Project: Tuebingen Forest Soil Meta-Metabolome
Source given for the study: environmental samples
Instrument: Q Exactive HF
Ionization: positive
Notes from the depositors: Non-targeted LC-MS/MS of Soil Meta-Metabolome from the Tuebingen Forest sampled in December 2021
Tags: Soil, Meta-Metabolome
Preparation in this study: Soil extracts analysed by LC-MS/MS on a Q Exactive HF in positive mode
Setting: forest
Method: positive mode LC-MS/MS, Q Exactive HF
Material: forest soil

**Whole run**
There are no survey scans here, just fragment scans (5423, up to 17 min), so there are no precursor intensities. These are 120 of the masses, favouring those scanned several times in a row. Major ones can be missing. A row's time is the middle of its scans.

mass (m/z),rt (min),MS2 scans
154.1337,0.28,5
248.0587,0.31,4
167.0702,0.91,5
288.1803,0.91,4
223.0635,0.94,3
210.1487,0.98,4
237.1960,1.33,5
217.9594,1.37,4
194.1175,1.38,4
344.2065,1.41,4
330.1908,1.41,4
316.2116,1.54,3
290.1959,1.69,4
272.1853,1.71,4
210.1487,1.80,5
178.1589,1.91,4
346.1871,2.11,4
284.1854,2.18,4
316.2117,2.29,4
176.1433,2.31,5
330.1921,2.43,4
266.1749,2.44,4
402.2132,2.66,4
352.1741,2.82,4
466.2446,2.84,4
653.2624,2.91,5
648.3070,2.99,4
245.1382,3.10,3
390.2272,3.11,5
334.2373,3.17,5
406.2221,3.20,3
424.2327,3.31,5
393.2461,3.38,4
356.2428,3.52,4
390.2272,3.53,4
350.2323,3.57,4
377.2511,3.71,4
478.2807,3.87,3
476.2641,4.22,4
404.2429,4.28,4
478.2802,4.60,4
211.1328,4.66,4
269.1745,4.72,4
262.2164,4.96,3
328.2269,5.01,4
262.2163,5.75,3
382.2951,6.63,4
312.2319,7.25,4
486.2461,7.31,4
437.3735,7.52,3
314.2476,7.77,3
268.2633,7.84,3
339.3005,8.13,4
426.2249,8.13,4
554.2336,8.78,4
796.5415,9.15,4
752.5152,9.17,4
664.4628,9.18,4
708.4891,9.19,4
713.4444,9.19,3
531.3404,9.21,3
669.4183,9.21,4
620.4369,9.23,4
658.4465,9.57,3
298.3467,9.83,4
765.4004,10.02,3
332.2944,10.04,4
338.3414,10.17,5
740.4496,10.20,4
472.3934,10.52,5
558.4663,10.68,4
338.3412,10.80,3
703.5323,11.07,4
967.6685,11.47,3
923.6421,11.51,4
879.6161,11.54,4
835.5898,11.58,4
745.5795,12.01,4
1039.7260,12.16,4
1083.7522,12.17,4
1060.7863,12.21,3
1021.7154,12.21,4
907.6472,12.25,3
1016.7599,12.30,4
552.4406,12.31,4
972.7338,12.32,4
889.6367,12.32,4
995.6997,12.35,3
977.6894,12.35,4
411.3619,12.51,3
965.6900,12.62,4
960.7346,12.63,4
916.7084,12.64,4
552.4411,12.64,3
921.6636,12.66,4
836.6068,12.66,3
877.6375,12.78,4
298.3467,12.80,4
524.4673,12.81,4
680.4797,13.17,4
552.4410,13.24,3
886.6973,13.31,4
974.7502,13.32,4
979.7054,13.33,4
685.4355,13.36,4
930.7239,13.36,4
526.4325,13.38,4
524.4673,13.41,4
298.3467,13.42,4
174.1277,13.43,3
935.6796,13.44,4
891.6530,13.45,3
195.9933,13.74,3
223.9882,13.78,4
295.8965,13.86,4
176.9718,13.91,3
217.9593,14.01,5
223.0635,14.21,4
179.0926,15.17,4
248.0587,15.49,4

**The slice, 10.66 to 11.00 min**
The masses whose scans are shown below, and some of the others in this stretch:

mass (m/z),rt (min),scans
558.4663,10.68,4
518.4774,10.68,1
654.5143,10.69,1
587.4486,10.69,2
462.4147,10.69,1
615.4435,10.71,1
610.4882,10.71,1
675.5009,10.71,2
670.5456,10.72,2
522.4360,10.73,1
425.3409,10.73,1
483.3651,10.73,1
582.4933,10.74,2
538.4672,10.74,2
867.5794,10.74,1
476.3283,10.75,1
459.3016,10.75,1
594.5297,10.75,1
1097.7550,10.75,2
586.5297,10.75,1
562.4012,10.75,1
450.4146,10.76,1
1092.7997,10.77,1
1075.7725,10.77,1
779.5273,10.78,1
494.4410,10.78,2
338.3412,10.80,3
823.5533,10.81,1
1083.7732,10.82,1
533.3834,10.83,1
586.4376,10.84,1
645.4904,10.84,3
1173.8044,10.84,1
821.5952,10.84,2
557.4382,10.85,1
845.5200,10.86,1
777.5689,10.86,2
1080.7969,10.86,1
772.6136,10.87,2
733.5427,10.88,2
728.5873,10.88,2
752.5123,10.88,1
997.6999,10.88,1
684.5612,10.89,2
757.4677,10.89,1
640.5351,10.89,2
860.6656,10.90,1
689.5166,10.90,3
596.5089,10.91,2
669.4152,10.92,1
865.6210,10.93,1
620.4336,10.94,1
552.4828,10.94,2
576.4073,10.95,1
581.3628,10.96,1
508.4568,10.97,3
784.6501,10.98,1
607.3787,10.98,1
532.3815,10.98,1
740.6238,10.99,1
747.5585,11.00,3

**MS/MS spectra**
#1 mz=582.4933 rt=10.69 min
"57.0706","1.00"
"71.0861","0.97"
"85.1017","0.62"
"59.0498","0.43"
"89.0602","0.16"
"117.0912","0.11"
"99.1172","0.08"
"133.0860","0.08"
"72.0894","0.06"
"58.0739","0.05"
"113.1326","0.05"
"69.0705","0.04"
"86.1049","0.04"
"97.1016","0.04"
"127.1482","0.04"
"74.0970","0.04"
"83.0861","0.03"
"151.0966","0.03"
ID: C31H68NO8+; most likely C31H64O8 as [M+NH4]+. No structure assigned. Confidence 0.94.
Peak assignments: 117.0912 = C6H13O2+ | 113.1326 = C8H17+ | 99.1172 = C7H15+ | 97.1016 = C7H13+ | 85.1017 = C6H13+ | 71.0861 = C5H11+ | 69.0705 = C5H9+ | 59.0498 = C3H7O+ | 57.0706 = C4H9+
Structure candidates for C31H64O8 [M+NH4]+, most likely first: CCCCCCCCCCOCC(C)OCC(C)OCC(C)OCC(C)OCC(C)OCC(C)OCC(C)O (in silico), p=0.11 | CCCCCCCCCCCCOCC(C)OCC(C)OCC(C)OCC(C)OCC(C)OCCOCCO, p=0.06 | CCCCCCCCCCCCCOCC(C)OCC(C)OCC(C)OCC(C)OCCOCCOCCO, p=0.05 | other, p=0.78

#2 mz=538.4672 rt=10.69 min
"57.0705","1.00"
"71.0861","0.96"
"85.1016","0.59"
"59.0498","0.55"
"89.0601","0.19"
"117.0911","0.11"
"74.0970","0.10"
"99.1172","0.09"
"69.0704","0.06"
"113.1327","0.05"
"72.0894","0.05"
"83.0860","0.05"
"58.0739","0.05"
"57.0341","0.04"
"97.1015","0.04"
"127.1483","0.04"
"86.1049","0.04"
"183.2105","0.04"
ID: C29H64NO7+; most likely C29H60O7 as [M+NH4]+. No structure assigned. Confidence 0.91.
Peak assignments: 117.0911 = C6H13O2+ | 113.1327 = C8H17+ | 99.1172 = C7H15+ | 97.1015 = C7H13+ | 85.1016 = C6H13+ | 83.0860 = C6H11+ | 71.0861 = C5H11+ | 69.0704 = C5H9+ | 59.0498 = C3H7O+ | 57.0705 = C4H9+ | 57.0341 = C3H5O+
Structure candidates for C29H60O7 [M+NH4]+, most likely first: CCCCCCCCCCCCCOCC(C)OCC(C)OCC(C)OCC(C)OCCOCCO, p=0.25 | CCCCCCCCCCCCCCOCC(C)OCC(C)OCC(C)OCCOCCOCCO, p=0.04 | CCCCCCCCCCCCCCCOCC(C)OCC(C)OCCOCCOCCOCCO, p=0.03 | other, p=0.68

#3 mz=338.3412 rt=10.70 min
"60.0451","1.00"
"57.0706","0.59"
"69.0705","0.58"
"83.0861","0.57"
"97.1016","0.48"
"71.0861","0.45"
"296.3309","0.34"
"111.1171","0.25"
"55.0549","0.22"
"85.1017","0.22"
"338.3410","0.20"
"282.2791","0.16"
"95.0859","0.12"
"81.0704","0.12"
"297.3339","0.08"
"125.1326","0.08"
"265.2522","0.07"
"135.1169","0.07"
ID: Composition C22H44NO+; not identified further. Possibly formed in the source. Confidence 1.00.
Peak assignments: 338.3410 = C22H44NO+ precursor | 296.3309 = C20H42N+ loss of C2H2O | 282.2791 = C18H36NO+ loss of C4H8 | 265.2522 = C18H33O+ loss of C4H11N | 125.1326 = C9H17+ | 111.1171 = C8H15+ | 97.1016 = C7H13+ | 95.0859 = C7H11+ | 85.1017 = C6H13+ | 83.0861 = C6H11+ | 81.0704 = C6H9+ | 71.0861 = C5H11+ | 69.0705 = C5H9+ | 60.0451 = C2H6NO+ | 57.0706 = C4H9+ | 55.0549 = C4H7+

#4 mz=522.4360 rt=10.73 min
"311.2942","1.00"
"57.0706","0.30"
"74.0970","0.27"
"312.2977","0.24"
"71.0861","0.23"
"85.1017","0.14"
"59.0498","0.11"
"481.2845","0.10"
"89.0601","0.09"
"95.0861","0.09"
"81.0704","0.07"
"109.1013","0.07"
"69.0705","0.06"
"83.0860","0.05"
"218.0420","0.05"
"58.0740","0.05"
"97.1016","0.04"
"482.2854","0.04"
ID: Ion formula probably C28H60NO7+. This ion alone may not settle the call.

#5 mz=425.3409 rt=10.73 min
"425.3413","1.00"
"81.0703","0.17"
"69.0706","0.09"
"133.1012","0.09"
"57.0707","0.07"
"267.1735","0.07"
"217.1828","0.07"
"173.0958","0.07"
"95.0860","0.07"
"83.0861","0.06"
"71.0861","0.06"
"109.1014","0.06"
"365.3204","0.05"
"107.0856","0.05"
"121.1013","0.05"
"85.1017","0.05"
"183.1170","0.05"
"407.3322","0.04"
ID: Composition C29H45O2+; not identified further. Confidence 1.00. Class: Steroids and steroid derivatives.
Peak assignments: 425.3413 = C29H45O2+ precursor | 407.3322 = C29H43O+ loss of H2O | 365.3204 = C27H41+ loss of C2H4O2 | 183.1170 = C14H15+ | 173.0958 = C12H13O+ | 109.1014 = C8H13+ | 107.0856 = C8H11+ | 95.0860 = C7H11+ | 85.1017 = C6H13+ | 83.0861 = C6H11+ | 81.0703 = C6H9+ | 71.0861 = C5H11+ | 69.0706 = C5H9+ | 57.0707 = C4H9+

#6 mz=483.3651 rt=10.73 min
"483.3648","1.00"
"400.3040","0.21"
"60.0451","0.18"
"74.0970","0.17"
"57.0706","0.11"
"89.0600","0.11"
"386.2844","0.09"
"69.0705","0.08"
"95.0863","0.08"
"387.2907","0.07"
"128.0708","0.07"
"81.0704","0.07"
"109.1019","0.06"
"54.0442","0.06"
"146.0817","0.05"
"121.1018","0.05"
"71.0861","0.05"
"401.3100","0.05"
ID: Small ions: 146.0817 C6H12NO3+, 128.0708 C6H10NO2+, 89.0600 C4H9O2+, 81.0704 C6H9+, 74.0970 C4H12N+. Often a marker: 89.0600 (polyethylene glycol unit); isomers are possible. No confident formula. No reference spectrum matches.

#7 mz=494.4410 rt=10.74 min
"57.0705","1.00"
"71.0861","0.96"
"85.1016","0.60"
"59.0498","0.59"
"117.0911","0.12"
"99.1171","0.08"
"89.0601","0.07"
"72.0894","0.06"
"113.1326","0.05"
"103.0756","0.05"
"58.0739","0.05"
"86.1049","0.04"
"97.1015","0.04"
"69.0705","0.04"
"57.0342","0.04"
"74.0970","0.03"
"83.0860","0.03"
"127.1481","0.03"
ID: C27H60NO6+; most likely C27H56O6 as [M+NH4]+. No structure assigned. Confidence 0.99. Class: Organooxygen compounds.
Peak assignments: 117.0911 = C6H13O2+ | 113.1326 = C8H17+ | 103.0756 = C5H11O2+ | 99.1171 = C7H15+ | 85.1016 = C6H13+ | 71.0861 = C5H11+ | 59.0498 = C3H7O+ | 57.0705 = C4H9+
Structure candidates for C27H56O6 [M+NH4]+, most likely first: CCCCCCCCCCCCOCC(C)OCC(C)OCC(C)OCC(C)OCC(C)O (in silico), p=0.19 | CCCCCCCCCCCCOC(C)COC(C)COC(C)COC(C)COC(C)CO, p=0.12 | other, p=0.69

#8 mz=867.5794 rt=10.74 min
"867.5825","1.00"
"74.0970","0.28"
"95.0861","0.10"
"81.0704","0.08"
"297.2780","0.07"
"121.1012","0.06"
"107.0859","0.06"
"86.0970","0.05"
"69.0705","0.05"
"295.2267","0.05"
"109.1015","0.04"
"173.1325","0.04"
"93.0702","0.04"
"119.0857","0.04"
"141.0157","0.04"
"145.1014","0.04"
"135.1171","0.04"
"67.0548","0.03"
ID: Small ions: 119.0857 C9H11+, 109.1015 C8H13+, 107.0859 C8H11+, 95.0861 C7H11+, 93.0702 C7H9+, 86.0970 C5H12N+, 81.0704 C6H9+. Often a marker: 86.0970 (leucine or isoleucine immonium); isomers are possible. No confident formula. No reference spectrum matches.

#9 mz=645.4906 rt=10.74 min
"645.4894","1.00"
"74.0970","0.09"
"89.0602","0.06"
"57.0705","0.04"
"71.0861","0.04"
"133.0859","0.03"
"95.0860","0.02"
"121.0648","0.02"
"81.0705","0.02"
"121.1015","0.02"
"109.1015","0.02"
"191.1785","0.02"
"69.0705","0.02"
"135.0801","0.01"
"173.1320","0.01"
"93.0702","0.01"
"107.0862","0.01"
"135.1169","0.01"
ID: Ion formula probably C34H70NaO9+. This ion alone may not settle the call. Confidence 0.65.
Peak assignments: 645.4894 = C34H70NaO9+ precursor | 135.0801 = C9H11O+ | 121.0648 = C8H9O+ | 109.1015 = C8H13+ | 107.0862 = C8H11+ | 95.0860 = C7H11+ | 93.0702 = C7H9+ | 81.0705 = C6H9+ | 71.0861 = C5H11+ | 69.0705 = C5H9+ | 57.0705 = C4H9+

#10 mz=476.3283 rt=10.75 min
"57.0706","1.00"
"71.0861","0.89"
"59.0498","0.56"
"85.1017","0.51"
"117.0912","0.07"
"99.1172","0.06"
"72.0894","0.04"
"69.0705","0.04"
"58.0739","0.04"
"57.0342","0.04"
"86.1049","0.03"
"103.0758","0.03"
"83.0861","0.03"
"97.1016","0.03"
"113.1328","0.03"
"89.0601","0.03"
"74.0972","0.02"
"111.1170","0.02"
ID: Composition C28H47NO3P+; not identified further. This ion alone may not settle the call. Confidence 0.92.
Peak assignments: 99.1172 = C7H15+ | 85.1017 = C6H13+ | 71.0861 = C5H11+ | 69.0705 = C5H9+ | 57.0706 = C4H9+

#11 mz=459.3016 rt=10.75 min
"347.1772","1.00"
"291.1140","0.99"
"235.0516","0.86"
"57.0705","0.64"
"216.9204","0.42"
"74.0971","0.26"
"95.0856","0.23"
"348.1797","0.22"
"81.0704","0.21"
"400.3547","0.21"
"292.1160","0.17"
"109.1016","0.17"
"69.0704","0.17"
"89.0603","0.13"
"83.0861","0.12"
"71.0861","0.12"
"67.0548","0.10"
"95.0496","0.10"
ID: C28H44O3P+; most likely C28H43O3P as [M+H]+. No structure assigned. Confidence 0.87.
Peak assignments: 347.1772 = C20H28O3P+ loss of C8H16 | 291.1140 = C16H20O3P+ loss of C12H24 | 235.0516 = C12H12O3P+ | 109.1016 = C8H13+ | 95.0856 = C7H11+ | 83.0861 = C6H11+ | 81.0704 = C6H9+ | 71.0861 = C5H11+ | 69.0704 = C5H9+ | 67.0548 = C5H7+ | 57.0705 = C4H9+
Structure candidates for C28H43O3P [M+H]+, most likely first: bis(2,4-ditert-butylphenyl) hydrogen phosphite, CC(C)(C)c1ccc(OP(O)Oc2ccc(C(C)(C)C)cc2C(C)(C)C)c(C(C)(C)C)c1, p=0.14 | bis(3,4-ditert-butylphenyl) hydrogen phosphite, CC(C)(C)c1ccc(OP(O)Oc2ccc(C(C)(C)C)c(C(C)(C)C)c2)cc1C(C)(C)C, p=0.03 | other, p=0.83

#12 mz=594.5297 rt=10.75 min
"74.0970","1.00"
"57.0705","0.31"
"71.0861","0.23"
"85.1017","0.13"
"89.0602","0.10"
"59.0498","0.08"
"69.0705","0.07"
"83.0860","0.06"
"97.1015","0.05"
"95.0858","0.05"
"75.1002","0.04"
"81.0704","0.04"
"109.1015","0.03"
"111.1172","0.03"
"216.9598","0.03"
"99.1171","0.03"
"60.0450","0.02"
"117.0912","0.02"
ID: Composition C33H72NO7+; not identified further. Confidence 0.98.
Peak assignments: 97.1015 = C7H13+ | 95.0858 = C7H11+ | 85.1017 = C6H13+ | 83.0860 = C6H11+ | 71.0861 = C5H11+ | 69.0705 = C5H9+ | 59.0498 = C3H7O+ | 57.0705 = C4H9+

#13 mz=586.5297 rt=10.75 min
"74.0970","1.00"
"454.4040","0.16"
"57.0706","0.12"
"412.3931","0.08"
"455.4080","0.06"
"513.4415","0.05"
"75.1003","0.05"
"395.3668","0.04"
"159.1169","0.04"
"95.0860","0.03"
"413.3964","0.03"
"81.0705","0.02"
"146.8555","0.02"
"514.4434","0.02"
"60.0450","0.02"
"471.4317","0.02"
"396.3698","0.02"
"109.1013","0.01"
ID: Formula candidates: C37H68N3O2+, score 0.54. Assuming C37H68N3O2+: peaks explained: 513.4415 C33H57N2O2+, 454.4040 C31H52NO+, 412.3931 C29H50N+, 74.0970 C4H12N+, 57.0706 C4H9+. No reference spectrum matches.

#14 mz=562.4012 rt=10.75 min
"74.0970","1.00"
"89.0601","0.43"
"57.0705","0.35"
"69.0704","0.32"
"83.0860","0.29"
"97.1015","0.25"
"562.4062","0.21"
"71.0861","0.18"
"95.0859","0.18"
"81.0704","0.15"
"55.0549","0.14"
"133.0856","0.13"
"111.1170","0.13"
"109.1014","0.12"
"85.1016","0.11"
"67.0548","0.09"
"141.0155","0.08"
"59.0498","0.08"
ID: Small ions: 111.1170 C8H15+, 109.1014 C8H13+, 97.1015 C7H13+, 95.0859 C7H11+, 89.0601 C4H9O2+, 85.1016 C6H13+, 83.0860 C6H11+, 81.0704 C6H9+, 74.0970 C4H12N+, 69.0704 C5H9+. Often a marker: 89.0601 (polyethylene glycol unit); isomers are possible. No confident formula. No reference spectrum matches.

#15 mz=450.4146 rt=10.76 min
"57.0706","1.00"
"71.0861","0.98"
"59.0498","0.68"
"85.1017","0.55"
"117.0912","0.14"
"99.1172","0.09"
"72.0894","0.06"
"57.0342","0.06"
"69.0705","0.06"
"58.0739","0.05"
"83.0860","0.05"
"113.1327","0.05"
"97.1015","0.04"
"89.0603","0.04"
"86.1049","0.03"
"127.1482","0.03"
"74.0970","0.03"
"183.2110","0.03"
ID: C25H56NO5+; most likely C25H52O5 as [M+NH4]+. No structure assigned. Confidence 0.93.
Peak assignments: 117.0912 = C6H13O2+ | 113.1327 = C8H17+ | 99.1172 = C7H15+ | 97.1015 = C7H13+ | 85.1017 = C6H13+ | 83.0860 = C6H11+ | 71.0861 = C5H11+ | 69.0705 = C5H9+ | 59.0498 = C3H7O+ | 57.0706 = C4H9+ | 57.0342 = C3H5O+
Structure candidates for C25H52O5 [M+NH4]+, most likely first: CCCCCCCCCCCCCOCC(C)OCC(C)OCC(C)OCC(C)O (in silico), p=0.19 | other, p=0.81

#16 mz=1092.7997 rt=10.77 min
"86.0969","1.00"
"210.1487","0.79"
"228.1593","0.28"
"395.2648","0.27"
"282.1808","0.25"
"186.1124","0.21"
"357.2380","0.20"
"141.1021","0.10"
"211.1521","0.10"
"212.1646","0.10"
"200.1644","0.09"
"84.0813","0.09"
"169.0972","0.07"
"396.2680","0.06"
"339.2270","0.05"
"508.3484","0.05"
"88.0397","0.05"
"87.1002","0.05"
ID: C57H106N9O11+; most likely C57H102N8O11 as [M+NH4]+. No structure assigned. Confidence 0.91.
Peak assignments: 508.3484 = C25H50NO9+ | 357.2380 = C18H33N2O5+ | 282.1808 = C14H24N3O3+ | 228.1593 = C12H22NO3+ | 212.1646 = C12H22NO2+ | 210.1487 = C12H20NO2+ | 200.1644 = C11H22NO2+ | 186.1124 = C9H16NO3+ | 169.0972 = C8H13N2O2+ | 141.1021 = C7H13N2O+ | 88.0397 = C3H6NO2+ | 86.0969 = C5H12N+ | 84.0813 = C5H10N+
Structure candidates for C57H102N8O11 [M+NH4]+, most likely first: CCC(C)CC(C)CC(C)CC1NC(=O)C(C(C)C)N(C)C(=O)C(C(C)CC)OC(=O)C(C(C)(C)O)N(C)C(=O)C(CC(C)C)NC(=O)C(C(C)C)N(C)C(=O)C(C(C)CC)NC(=O)C2CCCN2C(=O)CN(C)C1=O, p=0.43 | other, p=0.57

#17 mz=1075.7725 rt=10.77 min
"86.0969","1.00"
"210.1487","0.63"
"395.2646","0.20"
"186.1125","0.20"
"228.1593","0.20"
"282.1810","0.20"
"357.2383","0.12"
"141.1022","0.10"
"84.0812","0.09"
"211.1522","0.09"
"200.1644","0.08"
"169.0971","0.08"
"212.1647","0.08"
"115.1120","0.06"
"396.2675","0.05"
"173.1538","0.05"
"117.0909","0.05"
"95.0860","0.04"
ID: Comes out with scan 16, and together they fit one molecule, C57H102N8O11, as [M+NH4]+ there and [M+H]+ here. That would make the ion C57H103N8O11+.
Peak assignments: 357.2383 = C18H33N2O5+ | 282.1810 = C14H24N3O3+ | 228.1593 = C12H22NO3+ | 212.1647 = C12H22NO2+ | 210.1487 = C12H20NO2+ | 200.1644 = C11H22NO2+ | 186.1125 = C9H16NO3+ | 173.1538 = C10H21O2+ | 169.0971 = C8H13N2O2+ | 141.1022 = C7H13N2O+ | 117.0909 = C6H13O2+ | 115.1120 = C7H15O+ | 95.0860 = C7H11+ | 86.0969 = C5H12N+ | 84.0812 = C5H10N+

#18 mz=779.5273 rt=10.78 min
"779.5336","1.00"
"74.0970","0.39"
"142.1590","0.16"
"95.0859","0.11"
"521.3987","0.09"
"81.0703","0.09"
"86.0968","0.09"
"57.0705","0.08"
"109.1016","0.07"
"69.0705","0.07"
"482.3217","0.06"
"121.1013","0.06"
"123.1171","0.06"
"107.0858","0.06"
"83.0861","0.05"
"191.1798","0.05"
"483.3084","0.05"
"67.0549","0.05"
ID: Small ions: 142.1590 C9H20N+, 109.1016 C8H13+, 107.0858 C8H11+, 95.0859 C7H11+, 86.0968 C5H12N+, 83.0861 C6H11+, 81.0703 C6H9+, 74.0970 C4H12N+. Often a marker: 86.0968 (leucine or isoleucine immonium); isomers are possible. No confident formula. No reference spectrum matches.

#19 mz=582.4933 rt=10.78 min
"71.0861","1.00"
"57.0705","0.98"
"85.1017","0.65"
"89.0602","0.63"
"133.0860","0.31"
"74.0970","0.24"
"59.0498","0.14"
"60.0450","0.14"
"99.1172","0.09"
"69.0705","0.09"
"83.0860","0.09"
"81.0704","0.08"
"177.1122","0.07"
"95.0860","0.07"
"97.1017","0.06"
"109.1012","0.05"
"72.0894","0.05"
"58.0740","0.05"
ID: Composition C31H68NO8+; not identified further. Confidence 0.97.
Peak assignments: 109.1012 = C8H13+ | 99.1172 = C7H15+ | 97.1017 = C7H13+ | 95.0860 = C7H11+ | 85.1017 = C6H13+ | 83.0860 = C6H11+ | 81.0704 = C6H9+ | 71.0861 = C5H11+ | 69.0705 = C5H9+ | 59.0498 = C3H7O+ | 57.0705 = C4H9+

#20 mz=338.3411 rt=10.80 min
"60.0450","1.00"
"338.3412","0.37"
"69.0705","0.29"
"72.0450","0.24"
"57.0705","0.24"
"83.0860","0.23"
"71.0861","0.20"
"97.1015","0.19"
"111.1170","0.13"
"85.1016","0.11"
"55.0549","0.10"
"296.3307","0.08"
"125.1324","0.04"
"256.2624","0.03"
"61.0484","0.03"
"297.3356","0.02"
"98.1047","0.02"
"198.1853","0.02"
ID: Composition C22H44NO+; not identified further. Possibly formed in the source. Confidence 1.00.
Peak assignments: 338.3412 = C22H44NO+ precursor | 296.3307 = C20H42N+ loss of C2H2O | 125.1324 = C9H17+ | 111.1170 = C8H15+ | 97.1015 = C7H13+ | 85.1016 = C6H13+ | 83.0860 = C6H11+ | 72.0450 = C3H6NO+ | 71.0861 = C5H11+ | 69.0705 = C5H9+ | 60.0450 = C2H6NO+ | 57.0705 = C4H9+ | 55.0549 = C4H7+

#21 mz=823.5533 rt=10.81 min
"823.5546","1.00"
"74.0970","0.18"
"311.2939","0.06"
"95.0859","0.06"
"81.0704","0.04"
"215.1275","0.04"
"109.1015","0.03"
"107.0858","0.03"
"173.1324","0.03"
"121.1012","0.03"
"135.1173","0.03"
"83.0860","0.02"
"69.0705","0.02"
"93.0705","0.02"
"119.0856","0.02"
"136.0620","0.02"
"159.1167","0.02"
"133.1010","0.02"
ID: Small ions: 119.0856 C9H11+, 109.1015 C8H13+, 107.0858 C8H11+, 95.0859 C7H11+, 83.0860 C6H11+, 81.0704 C6H9+, 74.0970 C4H12N+. No confident formula. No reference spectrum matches.

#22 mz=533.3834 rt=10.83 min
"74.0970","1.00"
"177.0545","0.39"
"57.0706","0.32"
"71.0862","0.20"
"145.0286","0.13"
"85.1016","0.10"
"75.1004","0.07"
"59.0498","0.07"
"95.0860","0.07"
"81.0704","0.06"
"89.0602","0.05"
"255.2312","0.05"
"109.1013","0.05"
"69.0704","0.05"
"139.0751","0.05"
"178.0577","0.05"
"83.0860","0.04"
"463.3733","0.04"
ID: Ion formula probably C32H53O6+. Confidence 0.60.
Peak assignments: 177.0545 = C10H9O3+ | 145.0286 = C9H5O2+ | 139.0751 = C8H11O2+ | 109.1013 = C8H13+ | 95.0860 = C7H11+ | 85.1016 = C6H13+ | 83.0860 = C6H11+ | 81.0704 = C6H9+ | 71.0862 = C5H11+ | 69.0704 = C5H9+ | 59.0498 = C3H7O+ | 57.0706 = C4H9+

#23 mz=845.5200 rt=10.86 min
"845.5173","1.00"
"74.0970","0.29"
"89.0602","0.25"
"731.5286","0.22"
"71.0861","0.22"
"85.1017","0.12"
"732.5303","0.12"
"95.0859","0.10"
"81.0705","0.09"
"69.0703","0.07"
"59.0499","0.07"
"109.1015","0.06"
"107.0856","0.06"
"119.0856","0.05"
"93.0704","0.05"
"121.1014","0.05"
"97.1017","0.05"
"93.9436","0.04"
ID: Small ions: 119.0856 C9H11+, 109.1015 C8H13+, 107.0856 C8H11+, 97.1017 C7H13+, 95.0859 C7H11+, 93.0704 C7H9+, 89.0602 C4H9O2+, 85.1017 C6H13+, 81.0705 C6H9+, 69.0703 C5H9+. Often a marker: 89.0602 (polyethylene glycol unit); isomers are possible. No confident formula. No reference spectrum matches.

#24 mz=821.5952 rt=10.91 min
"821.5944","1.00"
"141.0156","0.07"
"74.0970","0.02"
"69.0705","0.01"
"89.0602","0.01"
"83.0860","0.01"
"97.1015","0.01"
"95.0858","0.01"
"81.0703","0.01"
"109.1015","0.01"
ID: C42H86NaO13+; most likely C42H86O13 as [M+Na]+. No structure assigned. This ion alone may not settle the call. Confidence 0.91.
Peak assignments: 821.5944 = C42H86NaO13+ precursor | 109.1015 = C8H13+ | 97.1015 = C7H13+ | 95.0858 = C7H11+ | 89.0602 = C4H9O2+ | 83.0860 = C6H11+ | 81.0703 = C6H9+ | 69.0705 = C5H9+

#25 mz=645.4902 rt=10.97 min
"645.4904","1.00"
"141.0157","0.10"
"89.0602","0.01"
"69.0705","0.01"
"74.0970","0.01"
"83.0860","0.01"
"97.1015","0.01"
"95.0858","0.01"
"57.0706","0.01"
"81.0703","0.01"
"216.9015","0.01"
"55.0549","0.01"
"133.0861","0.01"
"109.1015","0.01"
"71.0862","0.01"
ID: C34H70NaO9+; most likely C34H70O9 as [M+Na]+. No structure assigned. This ion alone may not settle the call. Confidence 0.90.
Peak assignments: 645.4904 = C34H70NaO9+ precursor | 109.1015 = C8H13+ | 97.1015 = C7H13+ | 95.0858 = C7H11+ | 83.0860 = C6H11+ | 81.0703 = C6H9+ | 71.0862 = C5H11+ | 69.0705 = C5H9+ | 57.0706 = C4H9+ | 55.0549 = C4H7+

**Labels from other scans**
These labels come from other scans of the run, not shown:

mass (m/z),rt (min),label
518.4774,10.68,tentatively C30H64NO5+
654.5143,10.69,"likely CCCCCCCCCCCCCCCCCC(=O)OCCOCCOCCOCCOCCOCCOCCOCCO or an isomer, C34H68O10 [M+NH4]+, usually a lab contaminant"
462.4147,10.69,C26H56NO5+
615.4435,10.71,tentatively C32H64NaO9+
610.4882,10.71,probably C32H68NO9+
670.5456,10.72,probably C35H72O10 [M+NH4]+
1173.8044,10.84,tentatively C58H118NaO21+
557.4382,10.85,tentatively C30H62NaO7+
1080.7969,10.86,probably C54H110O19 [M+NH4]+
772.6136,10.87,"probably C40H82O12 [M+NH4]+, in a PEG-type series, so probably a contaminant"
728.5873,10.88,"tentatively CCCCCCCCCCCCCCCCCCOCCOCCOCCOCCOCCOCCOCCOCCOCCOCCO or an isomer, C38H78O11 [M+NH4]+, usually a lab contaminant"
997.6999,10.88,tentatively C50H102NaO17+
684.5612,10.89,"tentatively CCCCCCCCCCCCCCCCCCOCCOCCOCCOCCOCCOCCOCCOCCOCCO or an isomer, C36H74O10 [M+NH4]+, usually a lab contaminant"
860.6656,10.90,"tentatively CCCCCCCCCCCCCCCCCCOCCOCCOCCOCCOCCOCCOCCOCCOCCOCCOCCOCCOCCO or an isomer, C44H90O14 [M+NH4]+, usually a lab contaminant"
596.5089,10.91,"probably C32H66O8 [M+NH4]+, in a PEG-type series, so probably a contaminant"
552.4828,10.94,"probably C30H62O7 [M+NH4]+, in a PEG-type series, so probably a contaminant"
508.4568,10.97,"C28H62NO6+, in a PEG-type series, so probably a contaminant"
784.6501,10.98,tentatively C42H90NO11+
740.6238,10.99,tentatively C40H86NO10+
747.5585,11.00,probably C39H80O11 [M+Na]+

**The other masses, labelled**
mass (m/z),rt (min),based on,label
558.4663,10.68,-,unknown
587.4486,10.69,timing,probably [M+Na]+ of the molecule that gives 582.4933 (C31H64O8)
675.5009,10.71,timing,probably [M+Na]+ of the molecule that gives 670.5456 (C35H72O10)
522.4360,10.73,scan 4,tentatively C28H60NO7+
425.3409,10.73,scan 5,C29H45O2+
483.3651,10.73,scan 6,unknown
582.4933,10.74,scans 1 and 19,probably C31H64O8 [M+NH4]+
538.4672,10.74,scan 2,probably C29H60O7 [M+NH4]+
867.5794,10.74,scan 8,unknown
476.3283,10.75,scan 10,probably C28H47NO3P+
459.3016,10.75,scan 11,probably C28H43O3P [M+H]+
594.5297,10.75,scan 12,C33H72NO7+
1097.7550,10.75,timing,probably [M+Na]+ of the molecule that gives 1092.7997 (C57H102N8O11)
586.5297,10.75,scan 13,unknown
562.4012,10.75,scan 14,unknown
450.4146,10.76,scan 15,probably C25H52O5 [M+NH4]+
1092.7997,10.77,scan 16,probably C57H102N8O11 [M+NH4]+
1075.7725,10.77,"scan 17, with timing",probably [M+H]+ of the molecule that gives 1092.7997 (C57H102N8O11)
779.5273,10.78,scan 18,unknown
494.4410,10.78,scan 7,probably C27H56O6 [M+NH4]+
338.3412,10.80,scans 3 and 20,C22H44NO+
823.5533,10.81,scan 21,unknown
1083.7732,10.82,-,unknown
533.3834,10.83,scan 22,tentatively C32H53O6+
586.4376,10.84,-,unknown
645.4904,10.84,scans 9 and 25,probably C34H70O9 [M+Na]+
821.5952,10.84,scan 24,probably C42H86O13 [M+Na]+
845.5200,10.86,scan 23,unknown
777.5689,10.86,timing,"probably [M+Na]+ of the molecule that gives 772.6136 (C40H82O12), in a PEG-type series, so probably a contaminant"
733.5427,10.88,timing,"probably [M+Na]+ of the molecule that gives 728.5873 (C38H78O11), usually a lab contaminant"
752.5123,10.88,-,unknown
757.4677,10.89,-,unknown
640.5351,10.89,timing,probably [M+NH4]+ of the molecule that gives 645.4904 (C34H70O9)
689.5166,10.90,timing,"probably [M+Na]+ of the molecule that gives 684.5612 (C36H74O10), usually a lab contaminant"
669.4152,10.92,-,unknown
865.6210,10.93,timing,"probably [M+Na]+ of the molecule that gives 860.6656 (C44H90O14), usually a lab contaminant"
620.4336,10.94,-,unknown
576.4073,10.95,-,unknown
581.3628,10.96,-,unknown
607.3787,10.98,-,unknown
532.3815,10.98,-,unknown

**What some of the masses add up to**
- At 10.72 min, 2 masses probably come from one molecule, C35H72O10: 670.5456 [M+NH4]+ and 675.5009 [M+Na]+.
- At 10.74 min, 2 masses probably come from one molecule, C31H64O8: 582.4933 [M+NH4]+ and 587.4486 [M+Na]+.
- At 10.77 min, 3 masses probably come from one molecule, C57H102N8O11: 1092.7997 [M+NH4]+, 1075.7725 [M+H]+ and 1097.7550 [M+Na]+.
- At 10.84 min, 2 masses probably come from one molecule, C34H70O9: 645.4904 [M+Na]+ and 640.5351 [M+NH4]+.
- At 10.87 min, 2 masses probably come from one molecule, C40H82O12, in a PEG-type series, so probably a contaminant: 772.6136 [M+NH4]+ and 777.5689 [M+Na]+.
- At 10.88 min, 2 masses probably come from one molecule, tentatively CCCCCCCCCCCCCCCCCCOCCOCCOCCOCCOCCOCCOCCOCCOCCOCCO or an isomer (C38H78O11), usually a lab contaminant: 728.5873 [M+NH4]+ and 733.5427 [M+Na]+.
- At 10.89 min, 2 masses probably come from one molecule, tentatively CCCCCCCCCCCCCCCCCCOCCOCCOCCOCCOCCOCCOCCOCCOCCO or an isomer (C36H74O10), usually a lab contaminant: 684.5612 [M+NH4]+ and 689.5166 [M+Na]+.
- At 10.90 min, 2 masses probably come from one molecule, tentatively CCCCCCCCCCCCCCCCCCOCCOCCOCCOCCOCCOCCOCCOCCOCCOCCOCCOCCOCCO or an isomer (C44H90O14), usually a lab contaminant: 860.6656 [M+NH4]+ and 865.6210 [M+Na]+.